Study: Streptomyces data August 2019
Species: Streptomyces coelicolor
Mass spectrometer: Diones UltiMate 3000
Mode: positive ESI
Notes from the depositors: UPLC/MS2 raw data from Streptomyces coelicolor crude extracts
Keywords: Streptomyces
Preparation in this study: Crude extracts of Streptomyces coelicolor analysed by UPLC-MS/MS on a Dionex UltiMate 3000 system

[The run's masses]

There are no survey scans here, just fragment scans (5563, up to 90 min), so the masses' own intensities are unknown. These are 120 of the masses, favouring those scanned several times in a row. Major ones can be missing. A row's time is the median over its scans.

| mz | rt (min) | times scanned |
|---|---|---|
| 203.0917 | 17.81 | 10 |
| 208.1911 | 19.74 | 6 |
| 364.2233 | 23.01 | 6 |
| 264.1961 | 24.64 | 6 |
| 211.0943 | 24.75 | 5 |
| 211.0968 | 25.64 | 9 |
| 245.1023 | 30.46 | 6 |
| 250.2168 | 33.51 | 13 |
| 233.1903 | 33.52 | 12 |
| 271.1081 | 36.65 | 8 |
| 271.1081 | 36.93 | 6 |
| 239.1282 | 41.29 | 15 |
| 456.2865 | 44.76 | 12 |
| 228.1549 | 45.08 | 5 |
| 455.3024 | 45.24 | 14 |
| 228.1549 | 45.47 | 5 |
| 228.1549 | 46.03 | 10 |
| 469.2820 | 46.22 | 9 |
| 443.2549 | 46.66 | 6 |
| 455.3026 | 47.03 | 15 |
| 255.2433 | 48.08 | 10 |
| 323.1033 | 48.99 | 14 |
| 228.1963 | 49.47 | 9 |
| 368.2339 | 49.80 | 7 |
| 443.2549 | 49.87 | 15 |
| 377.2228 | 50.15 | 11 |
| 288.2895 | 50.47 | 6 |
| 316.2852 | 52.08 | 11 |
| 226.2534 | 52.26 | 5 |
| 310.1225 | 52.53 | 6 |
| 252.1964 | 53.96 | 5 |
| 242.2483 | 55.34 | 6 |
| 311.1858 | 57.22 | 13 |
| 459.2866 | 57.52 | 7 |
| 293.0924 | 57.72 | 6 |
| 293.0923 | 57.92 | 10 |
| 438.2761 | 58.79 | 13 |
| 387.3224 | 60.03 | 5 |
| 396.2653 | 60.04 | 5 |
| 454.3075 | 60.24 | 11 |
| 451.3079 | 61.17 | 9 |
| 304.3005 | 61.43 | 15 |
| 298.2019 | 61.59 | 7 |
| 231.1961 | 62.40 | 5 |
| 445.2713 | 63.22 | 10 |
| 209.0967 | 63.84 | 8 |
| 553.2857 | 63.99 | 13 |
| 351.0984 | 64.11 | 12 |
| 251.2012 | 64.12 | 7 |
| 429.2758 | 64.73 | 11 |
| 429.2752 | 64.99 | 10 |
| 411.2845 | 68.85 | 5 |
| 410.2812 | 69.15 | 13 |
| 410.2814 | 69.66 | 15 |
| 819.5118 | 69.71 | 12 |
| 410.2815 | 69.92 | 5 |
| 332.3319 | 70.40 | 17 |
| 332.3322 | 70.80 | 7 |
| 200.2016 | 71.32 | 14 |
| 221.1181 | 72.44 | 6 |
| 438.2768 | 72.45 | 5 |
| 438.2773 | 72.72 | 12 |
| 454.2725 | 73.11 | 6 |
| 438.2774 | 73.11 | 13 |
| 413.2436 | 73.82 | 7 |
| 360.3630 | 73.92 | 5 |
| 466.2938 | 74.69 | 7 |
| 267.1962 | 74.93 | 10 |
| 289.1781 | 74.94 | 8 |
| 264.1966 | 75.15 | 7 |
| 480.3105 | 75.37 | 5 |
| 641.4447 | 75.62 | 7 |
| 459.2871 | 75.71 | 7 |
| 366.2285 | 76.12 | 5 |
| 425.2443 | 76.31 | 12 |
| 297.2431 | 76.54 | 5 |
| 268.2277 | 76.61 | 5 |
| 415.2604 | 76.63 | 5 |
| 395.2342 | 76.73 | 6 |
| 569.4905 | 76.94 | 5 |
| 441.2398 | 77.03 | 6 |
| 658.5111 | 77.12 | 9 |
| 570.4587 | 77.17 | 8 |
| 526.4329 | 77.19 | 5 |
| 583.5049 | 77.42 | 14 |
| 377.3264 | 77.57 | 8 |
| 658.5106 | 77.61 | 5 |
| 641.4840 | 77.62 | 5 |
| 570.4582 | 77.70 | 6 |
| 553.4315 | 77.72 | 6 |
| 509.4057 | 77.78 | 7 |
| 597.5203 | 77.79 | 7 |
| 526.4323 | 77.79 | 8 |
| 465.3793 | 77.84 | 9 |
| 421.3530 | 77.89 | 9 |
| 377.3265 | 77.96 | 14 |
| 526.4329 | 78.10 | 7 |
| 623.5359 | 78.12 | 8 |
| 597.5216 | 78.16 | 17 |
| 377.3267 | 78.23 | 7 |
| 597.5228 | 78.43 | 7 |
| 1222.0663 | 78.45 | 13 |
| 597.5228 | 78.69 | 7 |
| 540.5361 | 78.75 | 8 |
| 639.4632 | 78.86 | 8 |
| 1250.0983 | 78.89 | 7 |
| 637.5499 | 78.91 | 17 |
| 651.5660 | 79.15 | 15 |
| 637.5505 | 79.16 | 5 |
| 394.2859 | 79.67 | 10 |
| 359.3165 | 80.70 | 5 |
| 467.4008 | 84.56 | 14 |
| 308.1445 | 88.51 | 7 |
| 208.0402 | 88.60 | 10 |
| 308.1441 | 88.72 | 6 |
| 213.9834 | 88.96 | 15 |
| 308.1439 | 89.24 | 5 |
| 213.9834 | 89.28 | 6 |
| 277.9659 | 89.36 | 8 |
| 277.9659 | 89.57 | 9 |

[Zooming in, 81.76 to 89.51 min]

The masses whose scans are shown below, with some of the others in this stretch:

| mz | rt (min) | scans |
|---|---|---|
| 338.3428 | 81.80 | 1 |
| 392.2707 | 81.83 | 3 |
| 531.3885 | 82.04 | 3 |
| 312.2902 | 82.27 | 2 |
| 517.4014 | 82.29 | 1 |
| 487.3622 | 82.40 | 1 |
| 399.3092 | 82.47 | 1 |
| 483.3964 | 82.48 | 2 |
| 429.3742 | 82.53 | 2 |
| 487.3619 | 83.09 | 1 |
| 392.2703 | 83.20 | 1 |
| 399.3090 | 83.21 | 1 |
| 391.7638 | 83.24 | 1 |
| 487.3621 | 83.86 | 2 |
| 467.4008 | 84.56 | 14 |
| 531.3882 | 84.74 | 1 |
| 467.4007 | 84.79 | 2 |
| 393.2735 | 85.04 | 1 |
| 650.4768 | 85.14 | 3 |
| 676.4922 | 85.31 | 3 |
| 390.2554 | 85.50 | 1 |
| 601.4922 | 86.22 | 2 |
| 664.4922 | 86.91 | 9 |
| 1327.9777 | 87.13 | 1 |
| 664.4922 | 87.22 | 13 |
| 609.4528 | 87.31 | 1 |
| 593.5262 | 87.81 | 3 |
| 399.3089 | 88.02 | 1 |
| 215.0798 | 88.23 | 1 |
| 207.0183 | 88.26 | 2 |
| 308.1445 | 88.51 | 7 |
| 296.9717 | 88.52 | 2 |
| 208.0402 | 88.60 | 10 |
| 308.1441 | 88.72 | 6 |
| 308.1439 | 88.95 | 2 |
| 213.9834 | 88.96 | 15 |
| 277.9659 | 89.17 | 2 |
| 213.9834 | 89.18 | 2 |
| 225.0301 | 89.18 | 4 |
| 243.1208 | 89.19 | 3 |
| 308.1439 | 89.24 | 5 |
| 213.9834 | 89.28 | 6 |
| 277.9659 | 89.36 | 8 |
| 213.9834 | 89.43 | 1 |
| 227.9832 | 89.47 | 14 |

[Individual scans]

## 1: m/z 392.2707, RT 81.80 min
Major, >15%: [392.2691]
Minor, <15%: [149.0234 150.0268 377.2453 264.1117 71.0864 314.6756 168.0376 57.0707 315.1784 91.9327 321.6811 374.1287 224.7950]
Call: Not annotated.

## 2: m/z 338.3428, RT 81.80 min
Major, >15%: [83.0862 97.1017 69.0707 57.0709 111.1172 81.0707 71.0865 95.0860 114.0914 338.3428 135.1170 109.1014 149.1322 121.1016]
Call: Ion C22H44NO+, likely [M+H]+ of C22H43NO; structure open. Confidence 0.94. Likely class: Fatty Acyls.
Fragment ions: 57.0709 C4H9+; 69.0707 C5H9+; 71.0865 C5H11+; 81.0707 C6H9+; 83.0862 C6H11+; 95.0860 C7H11+; 97.1017 C7H13+; 109.1014 C8H13+; 111.1172 C8H15+; 114.0914 C6H12NO+; 121.1016 C9H13+; 135.1170 C10H15+; 149.1322 C11H17+; 338.3428 C22H44NO+ (precursor)

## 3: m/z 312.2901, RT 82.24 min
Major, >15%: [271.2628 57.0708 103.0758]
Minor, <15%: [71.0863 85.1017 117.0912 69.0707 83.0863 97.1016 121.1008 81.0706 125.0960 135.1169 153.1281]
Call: Tentative composition C19H38NO2+. Confidence 0.75.
Fragment ions: 57.0708 C4H9+; 69.0707 C5H9+; 71.0863 C5H11+; 81.0706 C6H9+; 83.0863 C6H11+; 85.1017 C6H13+; 97.1016 C7H13+; 103.0758 C5H11O2+; 117.0912 C6H13O2+; 121.1008 C9H13+; 125.0960 C8H13O+; 135.1169 C10H15+; 271.2628 C17H35O2+ (C2H3N lost)

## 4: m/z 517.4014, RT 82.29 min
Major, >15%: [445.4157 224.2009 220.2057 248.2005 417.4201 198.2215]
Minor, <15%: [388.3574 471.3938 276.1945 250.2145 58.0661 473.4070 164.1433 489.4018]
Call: Formula C31H52N2O4 ([M+H]+), rings plus double bonds: 7. No structure assigned.
Fragment ions: 58.0661 C3H8N+; 164.1433 C11H18N+; 198.2215 C13H28N+; 220.2057 C15H26N+; 224.2009 C14H26NO+; 248.2005 C16H26NO+; 388.3574 C26H46NO+; 417.4201 C28H53N2+ (C3O4 lost); 445.4157 C29H53N2O+ (C2O3 lost); 471.3938 C30H51N2O2+ (CH2O2 lost)

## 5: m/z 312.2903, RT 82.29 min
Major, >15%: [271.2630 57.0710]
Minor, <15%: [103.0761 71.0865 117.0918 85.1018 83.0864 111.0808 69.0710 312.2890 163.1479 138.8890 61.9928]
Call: Tentative composition C19H38NO2+. Confidence 0.75.
Fragment ions: 57.0710 C4H9+; 71.0865 C5H11+; 83.0864 C6H11+; 85.1018 C6H13+; 103.0761 C5H11O2+; 111.0808 C7H11O+; 117.0918 C6H13O2+; 163.1479 C12H19+; 271.2630 C17H35O2+ (C2H3N lost); 312.2890 C19H38NO2+ (precursor)

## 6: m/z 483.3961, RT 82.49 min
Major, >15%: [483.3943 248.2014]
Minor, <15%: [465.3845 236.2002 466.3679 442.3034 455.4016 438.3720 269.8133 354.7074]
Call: Composition C31H51N2O2+; not identified further. Confidence 0.95.
Fragment ions: 236.2002 C15H26NO+; 248.2014 C16H26NO+; 438.3720 C30H48NO+ (CH3NO lost); 455.4016 C30H51N2O+ (CO lost); 465.3845 C31H49N2O+ (H2O lost); 466.3679 C31H48NO2+ (NH3 lost); 483.3943 C31H51N2O2+ (precursor)

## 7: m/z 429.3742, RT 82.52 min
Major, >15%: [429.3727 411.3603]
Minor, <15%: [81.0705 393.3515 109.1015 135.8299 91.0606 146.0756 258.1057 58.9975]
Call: Tentative composition C29H49O2+.

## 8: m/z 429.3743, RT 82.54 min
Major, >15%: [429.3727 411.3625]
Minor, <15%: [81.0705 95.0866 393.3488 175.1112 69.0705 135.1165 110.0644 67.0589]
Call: Composition C29H49O2+; not identified further. Confidence 0.95. Likely class: Steroids and steroid derivatives.
Fragment ions: 69.0705 C5H9+; 81.0705 C6H9+; 95.0866 C7H11+; 135.1165 C10H15+; 175.1112 C12H15O+; 411.3625 C29H47O+ (H2O lost); 429.3727 C29H49O2+ (precursor)

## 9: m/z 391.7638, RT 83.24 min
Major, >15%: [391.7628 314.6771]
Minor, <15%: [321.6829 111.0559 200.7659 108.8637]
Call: Likely inorganic or metal-containing ion. Confidence 0.65.

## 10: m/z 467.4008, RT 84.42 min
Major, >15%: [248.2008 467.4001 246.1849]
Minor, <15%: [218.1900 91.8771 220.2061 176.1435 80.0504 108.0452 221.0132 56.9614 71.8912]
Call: Formula only (level 4): C31H50N2O, [M+H]+.
Fragment ions: 218.1900 C15H24N+; 246.1849 C16H24NO+; 248.2008 C16H26NO+; 467.4001 C31H51N2O+ (precursor)

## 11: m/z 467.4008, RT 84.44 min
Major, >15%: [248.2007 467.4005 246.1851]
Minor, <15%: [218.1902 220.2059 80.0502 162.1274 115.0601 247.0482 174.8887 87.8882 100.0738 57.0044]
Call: Ion C31H51N2O+; neutral C31H50N2O, RDBE 8; structure open.
Fragment ions: 80.0502 C5H6N+; 218.1902 C15H24N+; 220.2059 C15H26N+; 246.1851 C16H24NO+; 248.2007 C16H26NO+; 467.4005 C31H51N2O+ (precursor)

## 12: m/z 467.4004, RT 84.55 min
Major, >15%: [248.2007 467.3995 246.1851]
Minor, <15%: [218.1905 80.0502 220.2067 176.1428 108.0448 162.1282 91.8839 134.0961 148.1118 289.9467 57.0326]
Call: Formula C31H50N2O ([M+H]+), rings plus double bonds: 8. No structure assigned.
Fragment ions: 80.0502 C5H6N+; 218.1905 C15H24N+; 220.2067 C15H26N+; 246.1851 C16H24NO+; 248.2007 C16H26NO+; 467.3995 C31H51N2O+ (precursor)

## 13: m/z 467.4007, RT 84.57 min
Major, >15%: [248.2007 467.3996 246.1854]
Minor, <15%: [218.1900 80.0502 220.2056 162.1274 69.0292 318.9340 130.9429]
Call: Best formula C31H50N2O as [M+H]+; not identified further.
Fragment ions: 80.0502 C5H6N+; 218.1900 C15H24N+; 246.1854 C16H24NO+; 248.2007 C16H26NO+; 467.3996 C31H51N2O+ (precursor)

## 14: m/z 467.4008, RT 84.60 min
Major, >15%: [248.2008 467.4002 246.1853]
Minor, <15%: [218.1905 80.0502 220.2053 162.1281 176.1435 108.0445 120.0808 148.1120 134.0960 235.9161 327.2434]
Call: Formula C31H50N2O ([M+H]+), rings plus double bonds: 8. No structure assigned.
Fragment ions: 80.0502 C5H6N+; 218.1905 C15H24N+; 220.2053 C15H26N+; 246.1853 C16H24NO+; 248.2008 C16H26NO+; 467.4002 C31H51N2O+ (precursor)

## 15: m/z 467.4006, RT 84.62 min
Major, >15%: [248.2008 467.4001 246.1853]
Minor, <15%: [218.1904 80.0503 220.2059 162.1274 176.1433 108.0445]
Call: Level 4: C31H50N2O | [M+H]+.
Fragment ions: 80.0503 C5H6N+; 218.1904 C15H24N+; 220.2059 C15H26N+; 246.1853 C16H24NO+; 248.2008 C16H26NO+; 467.4001 C31H51N2O+ (precursor)

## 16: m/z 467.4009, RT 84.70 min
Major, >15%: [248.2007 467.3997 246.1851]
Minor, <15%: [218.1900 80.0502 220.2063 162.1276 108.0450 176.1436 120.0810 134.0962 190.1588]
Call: Ion C31H51N2O+; neutral C31H50N2O, RDBE 8; structure open.
Fragment ions: 80.0502 C5H6N+; 218.1900 C15H24N+; 220.2063 C15H26N+; 246.1851 C16H24NO+; 248.2007 C16H26NO+; 467.3997 C31H51N2O+ (precursor)

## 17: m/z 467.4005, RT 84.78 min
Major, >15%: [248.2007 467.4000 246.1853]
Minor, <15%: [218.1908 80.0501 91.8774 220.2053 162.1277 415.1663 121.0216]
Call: Formula only (level 4): C31H50N2O, [M+H]+.
Fragment ions: 80.0501 C5H6N+; 162.1277 C11H16N+; 218.1908 C15H24N+; 220.2053 C15H26N+; 246.1853 C16H24NO+; 248.2007 C16H26NO+; 467.4000 C31H51N2O+ (precursor)

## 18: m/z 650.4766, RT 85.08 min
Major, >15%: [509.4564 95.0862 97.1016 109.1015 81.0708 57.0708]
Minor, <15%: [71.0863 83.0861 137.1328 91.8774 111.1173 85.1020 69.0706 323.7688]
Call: Lipid: PE 29:0 (C34H68NO8P, [M+H]+). Sum composition; the individual chains are not resolved.
Fragment ions: 57.0708 C4H9+; 69.0706 C5H9+; 71.0863 C5H11+; 81.0708 C6H9+; 83.0861 C6H11+; 85.1020 C6H13+; 95.0862 C7H11+; 97.1016 C7H13+; 109.1015 C8H13+; 111.1173 C8H15+; 137.1328 C10H17+; 509.4564 C32H61O4+

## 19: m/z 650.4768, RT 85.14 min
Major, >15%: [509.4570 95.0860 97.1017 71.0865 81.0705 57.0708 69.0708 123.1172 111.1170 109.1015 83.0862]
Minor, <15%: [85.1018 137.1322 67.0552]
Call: Level 3: PE 29:0 | C34H68NO8P | [M+H]+.
Fragment ions: 57.0708 C4H9+; 67.0552 C5H7+; 69.0708 C5H9+; 71.0865 C5H11+; 81.0705 C6H9+; 83.0862 C6H11+; 85.1018 C6H13+; 95.0860 C7H11+; 97.1017 C7H13+; 109.1015 C8H13+; 111.1170 C8H15+; 123.1172 C9H15+; 137.1322 C10H17+; 509.4570 C32H61O4+

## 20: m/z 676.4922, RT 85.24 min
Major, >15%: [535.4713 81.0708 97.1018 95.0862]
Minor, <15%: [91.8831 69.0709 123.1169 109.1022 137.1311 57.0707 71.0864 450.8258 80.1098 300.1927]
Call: PE 31:1, C36H70NO8P, [M+H]+; phosphatidylethanolamine by its class-specific fragments. Only the total of carbons and double bonds is known.
Fragment ions: 57.0707 C4H9+; 69.0709 C5H9+; 71.0864 C5H11+; 81.0708 C6H9+; 95.0862 C7H11+; 97.1018 C7H13+; 109.1022 C8H13+; 123.1169 C9H15+; 300.1927 C12H31NO5P+; 535.4713 C34H63O4+

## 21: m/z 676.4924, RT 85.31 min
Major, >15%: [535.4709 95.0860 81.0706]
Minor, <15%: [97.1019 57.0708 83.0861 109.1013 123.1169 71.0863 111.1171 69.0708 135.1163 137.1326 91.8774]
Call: phosphatidylethanolamine; PE 31:1; C36H70NO8P; [M+H]+.
Fragment ions: 57.0708 C4H9+; 69.0708 C5H9+; 71.0863 C5H11+; 81.0706 C6H9+; 83.0861 C6H11+; 95.0860 C7H11+; 97.1019 C7H13+; 109.1013 C8H13+; 111.1171 C8H15+; 123.1169 C9H15+; 135.1163 C10H15+; 137.1326 C10H17+; 535.4709 C34H63O4+

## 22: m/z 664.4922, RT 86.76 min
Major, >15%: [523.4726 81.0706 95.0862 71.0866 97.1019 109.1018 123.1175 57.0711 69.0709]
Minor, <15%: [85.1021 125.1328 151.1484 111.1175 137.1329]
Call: Fragments are those of a phosphatidylethanolamine. Mass fits PE 30:0, C35H70NO8P, as [M+H]+.
Fragment ions: 69.0709 C5H9+; 71.0866 C5H11+; 81.0706 C6H9+; 85.1021 C6H13+; 95.0862 C7H11+; 97.1019 C7H13+; 109.1018 C8H13+; 111.1175 C8H15+; 123.1175 C9H15+; 125.1328 C9H17+; 137.1329 C10H17+; 151.1484 C11H19+; 523.4726 C33H63O4+

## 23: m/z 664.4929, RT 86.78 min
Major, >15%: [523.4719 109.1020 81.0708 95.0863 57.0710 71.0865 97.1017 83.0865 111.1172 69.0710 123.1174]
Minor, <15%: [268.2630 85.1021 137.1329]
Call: Lipid: PE 30:0 (C35H70NO8P, [M+H]+).
Fragment ions: 69.0710 C5H9+; 71.0865 C5H11+; 81.0708 C6H9+; 83.0865 C6H11+; 85.1021 C6H13+; 95.0863 C7H11+; 97.1017 C7H13+; 109.1020 C8H13+; 111.1172 C8H15+; 123.1174 C9H15+; 137.1329 C10H17+; 268.2630 C17H34NO+; 523.4719 C33H63O4+

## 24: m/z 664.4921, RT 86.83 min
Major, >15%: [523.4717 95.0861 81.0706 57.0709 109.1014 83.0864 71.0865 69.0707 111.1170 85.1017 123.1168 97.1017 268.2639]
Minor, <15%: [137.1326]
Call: Fragments are those of a phosphatidylethanolamine. Mass fits PE 30:0, C35H70NO8P, as [M+H]+.
Fragment ions: 57.0709 C4H9+; 69.0707 C5H9+; 71.0865 C5H11+; 81.0706 C6H9+; 83.0864 C6H11+; 85.1017 C6H13+; 95.0861 C7H11+; 97.1017 C7H13+; 109.1014 C8H13+; 111.1170 C8H15+; 123.1168 C9H15+; 137.1326 C10H17+; 268.2639 C17H34NO+; 523.4717 C33H63O4+

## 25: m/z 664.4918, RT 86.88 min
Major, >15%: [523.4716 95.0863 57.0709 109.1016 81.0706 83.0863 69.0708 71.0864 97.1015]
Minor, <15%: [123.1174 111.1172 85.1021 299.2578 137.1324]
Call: [M+H]+ of PE 30:0, C35H70NO8P (rule-based lipid annotation).
Fragment ions: 57.0709 C4H9+; 69.0708 C5H9+; 71.0864 C5H11+; 81.0706 C6H9+; 83.0863 C6H11+; 85.1021 C6H13+; 95.0863 C7H11+; 97.1015 C7H13+; 109.1016 C8H13+; 111.1172 C8H15+; 123.1174 C9H15+; 137.1324 C10H17+; 299.2578 C18H35O3+; 523.4716 C33H63O4+

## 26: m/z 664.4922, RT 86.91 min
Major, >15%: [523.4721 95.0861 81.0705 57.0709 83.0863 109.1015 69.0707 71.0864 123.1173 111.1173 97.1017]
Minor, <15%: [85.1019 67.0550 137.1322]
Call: Fragments are those of a phosphatidylethanolamine. Mass fits PE 30:0, C35H70NO8P, as [M+H]+.
Fragment ions: 57.0709 C4H9+; 67.0550 C5H7+; 69.0707 C5H9+; 71.0864 C5H11+; 81.0705 C6H9+; 83.0863 C6H11+; 85.1019 C6H13+; 95.0861 C7H11+; 97.1017 C7H13+; 109.1015 C8H13+; 111.1173 C8H15+; 123.1173 C9H15+; 137.1322 C10H17+; 523.4721 C33H63O4+

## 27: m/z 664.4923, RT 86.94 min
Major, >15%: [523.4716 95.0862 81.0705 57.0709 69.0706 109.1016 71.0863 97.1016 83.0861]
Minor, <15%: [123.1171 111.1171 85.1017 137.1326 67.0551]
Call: Level 3: PE 30:0 | C35H70NO8P | [M+H]+.
Fragment ions: 57.0709 C4H9+; 67.0551 C5H7+; 69.0706 C5H9+; 71.0863 C5H11+; 81.0705 C6H9+; 83.0861 C6H11+; 85.1017 C6H13+; 95.0862 C7H11+; 97.1016 C7H13+; 109.1016 C8H13+; 111.1171 C8H15+; 123.1171 C9H15+; 137.1326 C10H17+; 523.4716 C33H63O4+

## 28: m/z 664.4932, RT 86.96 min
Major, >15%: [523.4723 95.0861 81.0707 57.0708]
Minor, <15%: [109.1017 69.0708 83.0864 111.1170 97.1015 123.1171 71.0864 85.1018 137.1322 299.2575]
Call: [M+H]+ of PE 30:0, C35H70NO8P (rule-based lipid annotation).
Fragment ions: 57.0708 C4H9+; 69.0708 C5H9+; 71.0864 C5H11+; 81.0707 C6H9+; 83.0864 C6H11+; 85.1018 C6H13+; 95.0861 C7H11+; 97.1015 C7H13+; 109.1017 C8H13+; 111.1170 C8H15+; 123.1171 C9H15+; 137.1322 C10H17+; 299.2575 C18H35O3+; 523.4723 C33H63O4+

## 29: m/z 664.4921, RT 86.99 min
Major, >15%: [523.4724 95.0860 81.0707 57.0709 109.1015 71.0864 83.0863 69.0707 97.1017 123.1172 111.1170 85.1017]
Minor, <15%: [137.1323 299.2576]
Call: [M+H]+ of PE 30:0, C35H70NO8P (rule-based lipid annotation).
Fragment ions: 57.0709 C4H9+; 69.0707 C5H9+; 71.0864 C5H11+; 81.0707 C6H9+; 83.0863 C6H11+; 85.1017 C6H13+; 95.0860 C7H11+; 97.1017 C7H13+; 109.1015 C8H13+; 111.1170 C8H15+; 123.1172 C9H15+; 137.1323 C10H17+; 299.2576 C18H35O3+; 523.4724 C33H63O4+

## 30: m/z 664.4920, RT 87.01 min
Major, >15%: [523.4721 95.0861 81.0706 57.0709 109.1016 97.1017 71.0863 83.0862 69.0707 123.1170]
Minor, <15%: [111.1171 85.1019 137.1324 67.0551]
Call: PE 30:0, C35H70NO8P, [M+H]+; phosphatidylethanolamine by its class-specific fragments.
Fragment ions: 57.0709 C4H9+; 67.0551 C5H7+; 69.0707 C5H9+; 71.0863 C5H11+; 81.0706 C6H9+; 83.0862 C6H11+; 85.1019 C6H13+; 95.0861 C7H11+; 97.1017 C7H13+; 109.1016 C8H13+; 111.1171 C8H15+; 123.1170 C9H15+; 137.1324 C10H17+; 523.4721 C33H63O4+

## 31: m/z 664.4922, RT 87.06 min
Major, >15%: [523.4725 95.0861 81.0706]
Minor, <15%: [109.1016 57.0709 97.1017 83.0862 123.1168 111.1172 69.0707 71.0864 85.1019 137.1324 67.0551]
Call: [M+H]+ of PE 30:0, C35H70NO8P (rule-based lipid annotation).
Fragment ions: 57.0709 C4H9+; 67.0551 C5H7+; 69.0707 C5H9+; 71.0864 C5H11+; 81.0706 C6H9+; 83.0862 C6H11+; 85.1019 C6H13+; 95.0861 C7H11+; 97.1017 C7H13+; 109.1016 C8H13+; 111.1172 C8H15+; 123.1168 C9H15+; 137.1324 C10H17+; 523.4725 C33H63O4+

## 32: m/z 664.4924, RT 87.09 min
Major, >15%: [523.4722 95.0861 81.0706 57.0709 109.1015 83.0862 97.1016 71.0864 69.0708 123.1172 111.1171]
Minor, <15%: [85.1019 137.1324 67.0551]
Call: Fragments are those of a phosphatidylethanolamine. Mass fits PE 30:0, C35H70NO8P, as [M+H]+.
Fragment ions: 57.0709 C4H9+; 67.0551 C5H7+; 69.0708 C5H9+; 71.0864 C5H11+; 81.0706 C6H9+; 83.0862 C6H11+; 85.1019 C6H13+; 95.0861 C7H11+; 97.1016 C7H13+; 109.1015 C8H13+; 111.1171 C8H15+; 123.1172 C9H15+; 137.1324 C10H17+; 523.4722 C33H63O4+

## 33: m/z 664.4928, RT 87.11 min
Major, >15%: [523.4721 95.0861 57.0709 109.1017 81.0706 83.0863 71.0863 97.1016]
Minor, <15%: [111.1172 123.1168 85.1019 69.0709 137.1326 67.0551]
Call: Lipid: PE 30:0 (C35H70NO8P, [M+H]+). Sum composition; the individual chains are not resolved.
Fragment ions: 57.0709 C4H9+; 67.0551 C5H7+; 69.0709 C5H9+; 71.0863 C5H11+; 81.0706 C6H9+; 83.0863 C6H11+; 85.1019 C6H13+; 95.0861 C7H11+; 97.1016 C7H13+; 109.1017 C8H13+; 111.1172 C8H15+; 123.1168 C9H15+; 137.1326 C10H17+; 523.4721 C33H63O4+

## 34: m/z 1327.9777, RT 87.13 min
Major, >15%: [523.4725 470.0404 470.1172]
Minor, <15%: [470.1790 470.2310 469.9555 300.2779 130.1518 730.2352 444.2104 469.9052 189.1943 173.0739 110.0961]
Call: Composition C70H141N2O16P2+; not identified further. Another ion of the same compound would help confirm this. Some main peaks are unassigned, so the spectrum may be mixed.

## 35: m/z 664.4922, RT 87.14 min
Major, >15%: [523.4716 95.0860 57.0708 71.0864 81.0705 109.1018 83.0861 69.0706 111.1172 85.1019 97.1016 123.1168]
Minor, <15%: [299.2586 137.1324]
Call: PE 30:0, C35H70NO8P, [M+H]+; phosphatidylethanolamine by its class-specific fragments. Sum composition; the individual chains are not resolved.
Fragment ions: 57.0708 C4H9+; 69.0706 C5H9+; 71.0864 C5H11+; 81.0705 C6H9+; 83.0861 C6H11+; 85.1019 C6H13+; 95.0860 C7H11+; 97.1016 C7H13+; 109.1018 C8H13+; 111.1172 C8H15+; 123.1168 C9H15+; 137.1324 C10H17+; 299.2586 C18H35O3+; 523.4716 C33H63O4+

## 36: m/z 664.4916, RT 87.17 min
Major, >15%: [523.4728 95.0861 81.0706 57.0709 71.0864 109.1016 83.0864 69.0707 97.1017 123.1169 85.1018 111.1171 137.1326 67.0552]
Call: PE 30:0, C35H70NO8P, [M+H]+; phosphatidylethanolamine by its class-specific fragments.
Fragment ions: 57.0709 C4H9+; 67.0552 C5H7+; 69.0707 C5H9+; 71.0864 C5H11+; 81.0706 C6H9+; 83.0864 C6H11+; 85.1018 C6H13+; 95.0861 C7H11+; 97.1017 C7H13+; 109.1016 C8H13+; 111.1171 C8H15+; 123.1169 C9H15+; 137.1326 C10H17+; 523.4728 C33H63O4+

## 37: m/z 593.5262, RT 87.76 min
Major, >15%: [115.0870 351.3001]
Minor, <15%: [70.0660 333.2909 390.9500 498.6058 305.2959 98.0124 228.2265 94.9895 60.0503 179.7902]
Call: Formula candidates: C36H69N2O4+ 0.52. The first would be C36H68N2O4 as [M+H]+. Assuming C36H69N2O4+: assigned product ions: 351.3001 C21H39N2O2+, 333.2909 C21H37N2O+, 305.2959 C20H37N2+, 115.0870 C5H11N2O+, 70.0660 C4H8N+.

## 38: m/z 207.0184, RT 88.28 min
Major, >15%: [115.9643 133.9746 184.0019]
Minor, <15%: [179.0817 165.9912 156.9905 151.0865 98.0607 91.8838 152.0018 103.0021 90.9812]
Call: Likely inorganic or metal-containing ion. A better scan would help confirm this. Confidence 0.74.

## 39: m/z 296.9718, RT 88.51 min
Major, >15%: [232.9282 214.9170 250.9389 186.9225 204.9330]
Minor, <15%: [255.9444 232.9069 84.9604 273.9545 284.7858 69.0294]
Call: Likely inorganic or metal-containing ion. Confidence 0.80.

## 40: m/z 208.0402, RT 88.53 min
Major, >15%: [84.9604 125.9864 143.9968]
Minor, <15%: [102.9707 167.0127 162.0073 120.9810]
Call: Probably not a sample metabolite as such: calcium adduct ion, CaC7H10N3O2+. Confidence 0.80.

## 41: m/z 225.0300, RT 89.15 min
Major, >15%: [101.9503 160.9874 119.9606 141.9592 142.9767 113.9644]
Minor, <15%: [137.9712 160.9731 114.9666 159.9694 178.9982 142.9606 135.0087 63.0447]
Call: Likely inorganic or metal-containing ion. Confidence 0.80.

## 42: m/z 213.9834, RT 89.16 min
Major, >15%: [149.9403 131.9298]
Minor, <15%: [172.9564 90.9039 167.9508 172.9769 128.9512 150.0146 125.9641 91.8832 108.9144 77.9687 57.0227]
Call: Likely inorganic or metal-containing ion. Confidence 0.80.

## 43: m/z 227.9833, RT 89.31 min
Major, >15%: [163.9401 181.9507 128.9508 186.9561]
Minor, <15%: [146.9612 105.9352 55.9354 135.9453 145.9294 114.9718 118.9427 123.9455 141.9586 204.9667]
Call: Likely inorganic or metal-containing ion. Confidence 0.80.

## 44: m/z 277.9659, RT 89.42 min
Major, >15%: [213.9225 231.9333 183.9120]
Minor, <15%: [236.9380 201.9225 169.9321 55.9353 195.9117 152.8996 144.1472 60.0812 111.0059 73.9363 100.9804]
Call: Likely inorganic or metal-containing ion. Confidence 0.80.

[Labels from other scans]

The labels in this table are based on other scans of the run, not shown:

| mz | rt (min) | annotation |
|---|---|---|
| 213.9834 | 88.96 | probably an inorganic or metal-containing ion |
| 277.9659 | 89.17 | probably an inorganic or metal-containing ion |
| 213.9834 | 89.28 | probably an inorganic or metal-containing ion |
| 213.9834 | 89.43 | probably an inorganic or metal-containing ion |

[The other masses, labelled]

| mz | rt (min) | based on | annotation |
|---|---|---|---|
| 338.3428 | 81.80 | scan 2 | probably C22H43NO [M+H]+ |
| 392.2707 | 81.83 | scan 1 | unknown |
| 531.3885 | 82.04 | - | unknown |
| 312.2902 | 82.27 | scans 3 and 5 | tentatively C19H38NO2+ |
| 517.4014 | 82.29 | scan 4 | probably C31H52N2O4 [M+H]+ |
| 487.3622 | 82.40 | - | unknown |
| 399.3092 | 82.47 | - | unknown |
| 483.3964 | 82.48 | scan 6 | C31H51N2O2+ |
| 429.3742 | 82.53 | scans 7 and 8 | tentatively C29H49O2+ |
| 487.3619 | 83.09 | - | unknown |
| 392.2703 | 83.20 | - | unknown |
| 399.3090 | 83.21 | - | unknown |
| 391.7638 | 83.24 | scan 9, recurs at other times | probably an inorganic or metal-containing ion (perhaps background, or a peak's tail) |
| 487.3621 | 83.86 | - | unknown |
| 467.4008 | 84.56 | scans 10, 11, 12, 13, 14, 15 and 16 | probably C31H50N2O [M+H]+ |
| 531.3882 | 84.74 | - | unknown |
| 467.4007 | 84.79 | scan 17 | probably C31H50N2O [M+H]+ |
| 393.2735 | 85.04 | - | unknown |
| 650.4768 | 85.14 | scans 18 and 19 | PE 29:0, C34H68NO8P [M+H]+ |
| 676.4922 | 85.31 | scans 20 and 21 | PE 31:1, C36H70NO8P [M+H]+ |
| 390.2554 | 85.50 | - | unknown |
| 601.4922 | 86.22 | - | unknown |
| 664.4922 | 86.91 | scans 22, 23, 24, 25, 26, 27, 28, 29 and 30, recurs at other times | PE 30:0, C35H70NO8P [M+H]+ (perhaps background, or a peak's tail) |
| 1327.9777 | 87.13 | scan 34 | probably C70H141N2O16P2+ (the spectrum may be mixed) |
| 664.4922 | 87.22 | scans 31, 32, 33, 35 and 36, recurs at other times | PE 30:0, C35H70NO8P [M+H]+ (perhaps background, or a peak's tail) |
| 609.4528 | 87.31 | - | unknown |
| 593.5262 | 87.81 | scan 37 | unknown |
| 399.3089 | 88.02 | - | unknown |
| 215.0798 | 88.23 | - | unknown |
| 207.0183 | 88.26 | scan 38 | probably an inorganic or metal-containing ion |
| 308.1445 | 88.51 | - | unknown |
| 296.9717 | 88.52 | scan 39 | probably an inorganic or metal-containing ion |
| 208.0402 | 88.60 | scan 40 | probably a calcium adduct ion |
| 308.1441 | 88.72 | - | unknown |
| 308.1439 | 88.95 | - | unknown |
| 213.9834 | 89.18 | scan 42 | probably an inorganic or metal-containing ion |
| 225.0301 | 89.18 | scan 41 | probably an inorganic or metal-containing ion |
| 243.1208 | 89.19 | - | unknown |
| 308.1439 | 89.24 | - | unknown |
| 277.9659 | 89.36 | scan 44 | probably an inorganic or metal-containing ion |
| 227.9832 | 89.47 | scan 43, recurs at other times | probably an inorganic or metal-containing ion (perhaps background, or a peak's tail) |